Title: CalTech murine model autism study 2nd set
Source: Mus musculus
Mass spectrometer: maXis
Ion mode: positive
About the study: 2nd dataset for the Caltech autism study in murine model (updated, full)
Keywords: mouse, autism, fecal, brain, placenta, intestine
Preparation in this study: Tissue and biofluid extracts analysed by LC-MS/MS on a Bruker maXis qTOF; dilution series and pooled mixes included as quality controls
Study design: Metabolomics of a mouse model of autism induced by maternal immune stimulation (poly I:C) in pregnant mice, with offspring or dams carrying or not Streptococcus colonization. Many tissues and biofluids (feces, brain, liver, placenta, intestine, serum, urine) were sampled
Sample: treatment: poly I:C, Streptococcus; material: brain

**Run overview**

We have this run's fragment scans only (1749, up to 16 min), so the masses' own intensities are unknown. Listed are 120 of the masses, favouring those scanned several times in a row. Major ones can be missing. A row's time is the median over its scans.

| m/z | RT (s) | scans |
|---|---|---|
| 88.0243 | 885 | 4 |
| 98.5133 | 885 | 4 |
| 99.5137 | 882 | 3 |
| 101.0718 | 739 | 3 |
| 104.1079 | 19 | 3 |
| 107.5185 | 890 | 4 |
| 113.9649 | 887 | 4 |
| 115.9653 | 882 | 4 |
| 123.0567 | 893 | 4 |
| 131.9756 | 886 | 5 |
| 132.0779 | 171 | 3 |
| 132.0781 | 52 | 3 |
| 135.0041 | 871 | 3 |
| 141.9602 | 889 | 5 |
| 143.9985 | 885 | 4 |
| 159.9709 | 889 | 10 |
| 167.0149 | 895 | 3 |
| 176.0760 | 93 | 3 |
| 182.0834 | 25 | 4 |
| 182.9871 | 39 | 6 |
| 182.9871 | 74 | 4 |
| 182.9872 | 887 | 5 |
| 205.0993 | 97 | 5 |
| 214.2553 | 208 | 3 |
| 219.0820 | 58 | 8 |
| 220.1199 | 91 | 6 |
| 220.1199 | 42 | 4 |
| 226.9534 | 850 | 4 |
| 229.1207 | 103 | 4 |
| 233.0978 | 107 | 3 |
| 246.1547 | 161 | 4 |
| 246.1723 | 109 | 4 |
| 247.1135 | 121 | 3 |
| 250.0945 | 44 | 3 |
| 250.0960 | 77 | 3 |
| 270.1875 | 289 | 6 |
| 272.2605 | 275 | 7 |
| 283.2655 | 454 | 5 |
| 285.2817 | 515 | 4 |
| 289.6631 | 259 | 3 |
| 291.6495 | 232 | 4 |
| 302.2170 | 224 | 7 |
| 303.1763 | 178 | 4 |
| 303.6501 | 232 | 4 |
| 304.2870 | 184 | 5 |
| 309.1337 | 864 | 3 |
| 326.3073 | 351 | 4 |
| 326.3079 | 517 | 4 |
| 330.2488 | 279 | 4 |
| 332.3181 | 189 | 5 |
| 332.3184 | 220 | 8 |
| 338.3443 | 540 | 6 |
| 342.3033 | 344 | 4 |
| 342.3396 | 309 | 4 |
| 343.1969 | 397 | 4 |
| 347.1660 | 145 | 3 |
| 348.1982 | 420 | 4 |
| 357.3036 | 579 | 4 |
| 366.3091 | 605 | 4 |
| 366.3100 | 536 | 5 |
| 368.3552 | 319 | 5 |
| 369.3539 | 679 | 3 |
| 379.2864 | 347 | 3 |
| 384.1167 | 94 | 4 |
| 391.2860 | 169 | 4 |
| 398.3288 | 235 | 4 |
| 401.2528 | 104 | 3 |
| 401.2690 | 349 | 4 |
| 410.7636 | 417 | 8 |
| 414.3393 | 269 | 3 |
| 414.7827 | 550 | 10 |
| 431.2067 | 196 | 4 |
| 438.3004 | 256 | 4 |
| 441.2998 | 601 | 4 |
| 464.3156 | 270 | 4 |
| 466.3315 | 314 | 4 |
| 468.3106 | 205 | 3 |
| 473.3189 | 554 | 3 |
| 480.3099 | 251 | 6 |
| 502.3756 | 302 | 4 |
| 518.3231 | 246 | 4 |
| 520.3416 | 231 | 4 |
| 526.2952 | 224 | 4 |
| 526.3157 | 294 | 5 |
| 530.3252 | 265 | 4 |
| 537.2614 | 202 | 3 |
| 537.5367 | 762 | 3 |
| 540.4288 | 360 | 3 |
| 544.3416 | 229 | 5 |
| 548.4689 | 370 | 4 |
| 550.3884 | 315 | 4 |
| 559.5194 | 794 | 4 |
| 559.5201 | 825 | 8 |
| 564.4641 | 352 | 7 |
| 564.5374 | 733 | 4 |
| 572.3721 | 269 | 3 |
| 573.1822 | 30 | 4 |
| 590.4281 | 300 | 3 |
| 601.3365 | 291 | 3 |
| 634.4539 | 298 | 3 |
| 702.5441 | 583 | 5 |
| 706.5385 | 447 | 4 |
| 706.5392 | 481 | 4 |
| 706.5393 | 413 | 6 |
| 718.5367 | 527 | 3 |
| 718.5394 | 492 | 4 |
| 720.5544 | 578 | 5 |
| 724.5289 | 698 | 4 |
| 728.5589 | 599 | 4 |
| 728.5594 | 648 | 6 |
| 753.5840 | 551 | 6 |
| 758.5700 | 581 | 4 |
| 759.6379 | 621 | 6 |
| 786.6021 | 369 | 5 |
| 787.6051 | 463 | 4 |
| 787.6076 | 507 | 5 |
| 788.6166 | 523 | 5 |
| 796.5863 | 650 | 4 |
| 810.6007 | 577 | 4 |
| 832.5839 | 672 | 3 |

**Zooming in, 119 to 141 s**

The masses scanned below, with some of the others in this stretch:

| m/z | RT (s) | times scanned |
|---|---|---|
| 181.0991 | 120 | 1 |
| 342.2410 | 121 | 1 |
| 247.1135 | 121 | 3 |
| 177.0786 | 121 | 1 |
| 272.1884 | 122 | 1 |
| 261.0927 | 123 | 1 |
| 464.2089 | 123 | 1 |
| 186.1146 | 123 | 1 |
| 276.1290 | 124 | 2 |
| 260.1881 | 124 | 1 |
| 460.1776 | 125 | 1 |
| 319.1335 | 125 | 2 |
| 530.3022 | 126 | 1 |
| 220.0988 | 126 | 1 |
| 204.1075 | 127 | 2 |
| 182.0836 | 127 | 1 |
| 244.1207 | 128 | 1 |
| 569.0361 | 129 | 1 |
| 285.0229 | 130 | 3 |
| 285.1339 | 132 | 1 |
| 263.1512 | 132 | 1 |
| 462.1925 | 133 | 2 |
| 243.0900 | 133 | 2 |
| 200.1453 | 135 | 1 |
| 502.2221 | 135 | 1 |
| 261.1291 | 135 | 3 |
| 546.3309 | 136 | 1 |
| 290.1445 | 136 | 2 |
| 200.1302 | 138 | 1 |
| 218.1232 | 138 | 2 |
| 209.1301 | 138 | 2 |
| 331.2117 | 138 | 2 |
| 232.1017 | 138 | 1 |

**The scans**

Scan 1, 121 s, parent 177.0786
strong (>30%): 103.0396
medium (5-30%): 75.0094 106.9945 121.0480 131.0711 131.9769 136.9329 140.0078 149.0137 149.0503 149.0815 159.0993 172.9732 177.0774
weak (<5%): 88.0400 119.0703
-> Low-mass fragments fit 75.0094 C2H3O3+.

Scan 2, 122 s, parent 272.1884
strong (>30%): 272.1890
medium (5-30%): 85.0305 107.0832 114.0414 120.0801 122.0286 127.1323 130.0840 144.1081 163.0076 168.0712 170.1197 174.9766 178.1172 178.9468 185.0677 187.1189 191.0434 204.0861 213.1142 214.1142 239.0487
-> Losses from the precursor: C3H9N to 213.1142. Low-mass fragments fit 170.1197 C9H16NO2+.

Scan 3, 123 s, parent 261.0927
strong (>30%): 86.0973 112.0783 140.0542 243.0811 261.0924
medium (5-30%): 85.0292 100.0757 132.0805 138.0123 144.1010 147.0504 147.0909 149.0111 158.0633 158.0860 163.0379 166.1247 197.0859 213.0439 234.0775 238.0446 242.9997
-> Low-mass fragments fit 166.1247 C10H16NO+, 86.0973 C5H12N+, 85.0292 C4H5O2+.

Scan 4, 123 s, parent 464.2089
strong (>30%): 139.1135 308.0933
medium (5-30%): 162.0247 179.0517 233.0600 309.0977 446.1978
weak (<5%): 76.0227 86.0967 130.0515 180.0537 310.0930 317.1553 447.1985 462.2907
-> [M+H]+ of C19H33N3O8S; probably 4-hydroxynonenal glutathione, CCCCCC(O)C(CC=O)SCC(NC(=O)CCC(N)C(=O)O)C(=O)NCC(=O)O or a near isomer. Confidence 0.82. Likely class: Carboxylic acids and derivatives.
Peak assignments: 76.0227: C2H6NS+; 86.0967: C5H12N+; 139.1135: C9H15O+; 162.0247: C8H6N2S+•; 179.0517: C13H7O+; 308.0933: C10H18N3O6S+; 446.1978: C19H32N3O7S+ (loss of H2O)

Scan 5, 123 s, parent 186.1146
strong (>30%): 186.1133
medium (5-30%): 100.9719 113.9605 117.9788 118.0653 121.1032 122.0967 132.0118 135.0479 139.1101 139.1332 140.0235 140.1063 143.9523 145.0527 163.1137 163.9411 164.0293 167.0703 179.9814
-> Best ion formula, uncertain: C9H16NO3+. This scan alone may not settle the call.

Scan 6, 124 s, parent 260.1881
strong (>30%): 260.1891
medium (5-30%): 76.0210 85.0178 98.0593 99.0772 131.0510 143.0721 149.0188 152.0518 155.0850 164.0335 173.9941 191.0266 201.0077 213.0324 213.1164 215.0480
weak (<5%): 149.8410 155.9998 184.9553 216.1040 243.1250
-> Best ion formula, uncertain: C13H26NO4+. This scan alone may not settle the call.

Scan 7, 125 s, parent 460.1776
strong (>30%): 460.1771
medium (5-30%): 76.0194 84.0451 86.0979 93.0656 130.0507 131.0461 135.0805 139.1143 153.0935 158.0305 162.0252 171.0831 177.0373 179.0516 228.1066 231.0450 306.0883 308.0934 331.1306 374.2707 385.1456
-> Losses from the precursor: C2H5NO2 to 385.1456. Low-mass fragments fit 153.0935 C9H13O2+, 130.0507 C5H8NO3+, 86.0979 C5H12N+, 84.0451 C4H6NO+.

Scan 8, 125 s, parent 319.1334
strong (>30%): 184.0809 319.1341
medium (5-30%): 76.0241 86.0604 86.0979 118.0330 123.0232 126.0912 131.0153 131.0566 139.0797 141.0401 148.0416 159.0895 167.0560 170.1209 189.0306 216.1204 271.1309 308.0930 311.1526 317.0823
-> Losses from the precursor: CH4S to 271.1309. Low-mass fragments fit 86.0979 C5H12N+, 86.0604 C4H8NO+.

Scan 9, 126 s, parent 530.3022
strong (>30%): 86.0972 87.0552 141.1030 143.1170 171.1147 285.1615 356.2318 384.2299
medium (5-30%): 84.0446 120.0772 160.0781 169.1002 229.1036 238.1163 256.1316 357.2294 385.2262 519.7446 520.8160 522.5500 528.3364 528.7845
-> Low-mass fragments fit 87.0552 C3H7N2O+, 86.0972 C5H12N+.

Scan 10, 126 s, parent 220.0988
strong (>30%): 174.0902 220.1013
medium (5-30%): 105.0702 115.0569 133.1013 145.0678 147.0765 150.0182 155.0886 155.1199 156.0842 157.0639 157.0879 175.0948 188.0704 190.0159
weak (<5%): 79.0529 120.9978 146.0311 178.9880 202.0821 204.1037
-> Losses from the precursor: CH2O2 + H2O to 156.0842, C2H5NO2 to 145.0678. Low-mass fragments fit 155.1199 C8H15N2O+, 105.0702 C8H9+.

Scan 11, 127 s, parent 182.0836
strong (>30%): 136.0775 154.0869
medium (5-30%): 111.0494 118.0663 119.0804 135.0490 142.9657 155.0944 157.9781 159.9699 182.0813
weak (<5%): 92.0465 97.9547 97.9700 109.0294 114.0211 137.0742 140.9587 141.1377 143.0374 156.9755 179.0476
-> C9H12NO3+; most likely C9H11NO3 as [M+H]+. No structure assigned. This scan alone may not settle the call. Confidence 0.74.
Peak assignments: 109.0294: C6H5O2+ (loss of C3H7NO); 118.0663: C8H8N+ (loss of CH2O2 + H2O); 136.0775: C8H10NO+ (loss of CH2O2); 154.0869: C8H12NO2+ (loss of CO); 182.0813: C9H12NO3+ (precursor)

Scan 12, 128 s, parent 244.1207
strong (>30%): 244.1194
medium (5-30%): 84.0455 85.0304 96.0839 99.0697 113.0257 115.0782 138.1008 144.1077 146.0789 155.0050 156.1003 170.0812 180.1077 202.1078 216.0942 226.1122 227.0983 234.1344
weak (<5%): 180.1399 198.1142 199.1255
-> Best ion formula, uncertain: C11H18NO5+. This scan alone may not settle the call.

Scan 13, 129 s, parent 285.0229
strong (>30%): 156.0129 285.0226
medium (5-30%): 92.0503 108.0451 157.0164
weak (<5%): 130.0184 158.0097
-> [M+H]+ of C10H9ClN4O2S; best candidate, uncertain: Sulfachloropyridazine, Nc1ccc(S(=O)(=O)Nc2ccc(Cl)nn2)cc1. Confidence 0.65. Likely class: Benzene and substituted derivatives.
Peak assignments: 92.0503: C6H6N+; 108.0451: C6H6NO+; 156.0129: C6H6NO2S+; 285.0226: C10H10ClN4O2S+ (precursor)
Chance of each structure for C10H9ClN4O2S [M+H]+: Sulfachloropyridazine, Nc1ccc(S(=O)(=O)Nc2ccc(Cl)nn2)cc1 (0.65); Sulfaclozine, Nc1ccc(S(=O)(=O)Nc2cncc(Cl)n2)cc1 (0.04); something else (0.31)

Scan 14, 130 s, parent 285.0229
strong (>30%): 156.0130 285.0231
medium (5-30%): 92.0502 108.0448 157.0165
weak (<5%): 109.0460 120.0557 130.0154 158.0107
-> Composition C10H10ClN4O2S+; not identified further. Confidence 1.00.
Peak assignments: 92.0502: C6H6N+; 108.0448: C6H6NO+; 156.0130: C6H6NO2S+; 285.0231: C10H10ClN4O2S+ (precursor)

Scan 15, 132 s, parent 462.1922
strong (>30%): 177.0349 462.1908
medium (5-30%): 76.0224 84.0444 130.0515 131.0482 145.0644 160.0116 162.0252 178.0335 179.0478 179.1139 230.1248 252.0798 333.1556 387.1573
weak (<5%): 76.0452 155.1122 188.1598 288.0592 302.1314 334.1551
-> C19H32N3O8S+; most likely C19H31N3O8S as [M+H]+. No structure assigned. Confidence 0.82.
Peak assignments: 76.0224: C2H6NS+; 84.0444: C4H6NO+; 130.0515: C5H8NO3+; 131.0482: C7H5N3+•; 145.0644: C8H7N3+•; 162.0252: C8H6N2S+•; 178.0335: C9H8NOS+; 179.0478: C8H7N2O3+; 252.0798: C14H10N3O2+; 462.1908: C19H32N3O8S+ (precursor)

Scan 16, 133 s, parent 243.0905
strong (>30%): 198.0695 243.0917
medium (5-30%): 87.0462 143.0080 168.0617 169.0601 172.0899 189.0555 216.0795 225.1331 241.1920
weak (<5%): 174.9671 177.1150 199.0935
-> Composition C12H11N4O2+; not identified further. This scan alone may not settle the call.

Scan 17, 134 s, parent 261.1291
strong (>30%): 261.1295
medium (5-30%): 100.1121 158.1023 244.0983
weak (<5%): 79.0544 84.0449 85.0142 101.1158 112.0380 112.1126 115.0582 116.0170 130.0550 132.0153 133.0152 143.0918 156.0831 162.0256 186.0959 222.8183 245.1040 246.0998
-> Tentatively 2-[(2-pentyl-1,3-thiazolidine-4-carbonyl)amino]acetic acid, CCCCCC1NC(C(=O)NCC(=O)O)CS1 or a related isomer (C11H20N2O3S, [M+H]+). Confidence 0.50.
Peak assignments: 79.0544: C6H7+; 84.0449: C4H6NO+; 100.1121: C6H14N+; 112.1126: C7H14N+; 115.0582: C6H11S+; 116.0170: C4H6NOS+; 156.0831: C11H10N+; 158.1023: C8H16NS+; 186.0959: C9H16NOS+ (loss of C2H5NO2); 261.1295: C11H21N2O3S+ (precursor)
Chance of each structure for C11H20N2O3S [M+H]+: 2-[(2-pentyl-1,3-thiazolidine-4-carbonyl)amino]acetic acid, CCCCCC1NC(C(=O)NCC(=O)O)CS1 (0.47); something else (0.53)

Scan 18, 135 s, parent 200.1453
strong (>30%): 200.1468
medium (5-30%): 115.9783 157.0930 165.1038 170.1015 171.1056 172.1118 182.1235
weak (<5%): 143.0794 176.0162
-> Composition C14H18N+; not identified further. This scan alone may not settle the call.

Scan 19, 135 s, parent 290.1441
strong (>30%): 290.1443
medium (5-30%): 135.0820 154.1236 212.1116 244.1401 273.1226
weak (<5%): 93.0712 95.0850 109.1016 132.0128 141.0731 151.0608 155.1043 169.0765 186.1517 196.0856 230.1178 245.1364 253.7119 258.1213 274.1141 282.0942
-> Best ion formula, uncertain: C13H24NO4S+. This scan alone may not settle the call.

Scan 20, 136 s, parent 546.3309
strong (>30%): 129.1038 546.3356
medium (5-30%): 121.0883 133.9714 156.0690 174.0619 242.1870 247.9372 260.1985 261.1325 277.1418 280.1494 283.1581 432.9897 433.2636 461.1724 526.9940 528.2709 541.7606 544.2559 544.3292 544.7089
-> Not annotated.

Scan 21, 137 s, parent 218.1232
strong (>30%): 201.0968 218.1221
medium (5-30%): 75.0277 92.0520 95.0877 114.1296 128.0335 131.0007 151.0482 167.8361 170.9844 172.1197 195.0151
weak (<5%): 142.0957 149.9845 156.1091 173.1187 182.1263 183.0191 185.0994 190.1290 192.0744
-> Best ion formula, uncertain: C10H20NO2S+. This spectrum alone may not be enough to confirm it.

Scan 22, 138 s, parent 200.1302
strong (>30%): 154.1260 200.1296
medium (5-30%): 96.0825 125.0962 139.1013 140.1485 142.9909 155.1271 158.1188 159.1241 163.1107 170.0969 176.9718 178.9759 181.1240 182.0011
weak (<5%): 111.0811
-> Composition C10H18NO3+; not identified further. This scan alone may not settle the call.

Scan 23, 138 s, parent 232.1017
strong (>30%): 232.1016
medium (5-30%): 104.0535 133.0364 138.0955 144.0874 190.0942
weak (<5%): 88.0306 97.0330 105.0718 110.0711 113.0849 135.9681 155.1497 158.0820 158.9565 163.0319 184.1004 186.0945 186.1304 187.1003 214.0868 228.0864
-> Best ion formula, uncertain: C10H18NO3S+. This scan alone may not settle the call.

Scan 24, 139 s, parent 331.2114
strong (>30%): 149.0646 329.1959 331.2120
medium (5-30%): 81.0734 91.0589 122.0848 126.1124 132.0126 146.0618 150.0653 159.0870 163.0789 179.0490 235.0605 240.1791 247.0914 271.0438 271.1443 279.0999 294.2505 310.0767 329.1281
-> Unknown.

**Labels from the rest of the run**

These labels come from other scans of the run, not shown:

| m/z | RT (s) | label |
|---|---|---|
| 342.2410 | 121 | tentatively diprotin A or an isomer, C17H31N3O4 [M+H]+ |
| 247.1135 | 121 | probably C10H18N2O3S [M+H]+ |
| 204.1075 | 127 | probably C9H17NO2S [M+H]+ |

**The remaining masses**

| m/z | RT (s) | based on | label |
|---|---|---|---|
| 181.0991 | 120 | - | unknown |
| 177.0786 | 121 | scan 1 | unknown |
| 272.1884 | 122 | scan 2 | unknown |
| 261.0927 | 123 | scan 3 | unknown |
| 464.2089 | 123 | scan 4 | likely 4-hydroxynonenal glutathione or an isomer, C19H33N3O8S [M+H]+ |
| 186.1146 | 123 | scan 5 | tentatively C9H16NO3+ |
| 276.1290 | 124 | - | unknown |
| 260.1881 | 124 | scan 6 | tentatively C13H26NO4+ |
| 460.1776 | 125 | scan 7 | unknown |
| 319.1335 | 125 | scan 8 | unknown |
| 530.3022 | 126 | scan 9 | unknown |
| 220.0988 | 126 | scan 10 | unknown |
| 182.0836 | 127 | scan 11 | probably C9H11NO3 [M+H]+ |
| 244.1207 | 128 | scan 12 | tentatively C11H18NO5+ |
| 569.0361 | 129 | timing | probably [2M+H]+ of the molecule that gives 285.0229 (tentatively Sulfachloropyridazine), often an added standard |
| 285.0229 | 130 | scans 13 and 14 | tentatively Sulfachloropyridazine, C10H9ClN4O2S [M+H]+, often an added standard |
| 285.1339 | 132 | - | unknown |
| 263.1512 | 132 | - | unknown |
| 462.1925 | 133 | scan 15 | probably C19H31N3O8S [M+H]+ |
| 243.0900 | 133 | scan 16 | probably C12H11N4O2+ |
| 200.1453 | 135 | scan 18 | probably C14H18N+ |
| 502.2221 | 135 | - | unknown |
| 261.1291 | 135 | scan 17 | tentatively 2-[(2-pentyl-1,3-thiazolidine-4-carbonyl)amino]acetic acid or an isomer, C11H20N2O3S [M+H]+ |
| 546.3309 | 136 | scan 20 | unknown |
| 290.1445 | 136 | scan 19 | tentatively C13H24NO4S+ |
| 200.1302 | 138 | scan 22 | probably C10H18NO3+ |
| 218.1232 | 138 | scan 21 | tentatively C10H20NO2S+ |
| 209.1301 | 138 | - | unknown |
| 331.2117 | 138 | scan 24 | unknown |
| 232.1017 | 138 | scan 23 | tentatively C10H18NO3S+ |

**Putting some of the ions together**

- At 130 s, 2 masses probably come from one molecule, tentatively Sulfachloropyridazine (C10H9ClN4O2S), often an added standard: 285.0229 [M+H]+ and 569.0361 [2M+H]+.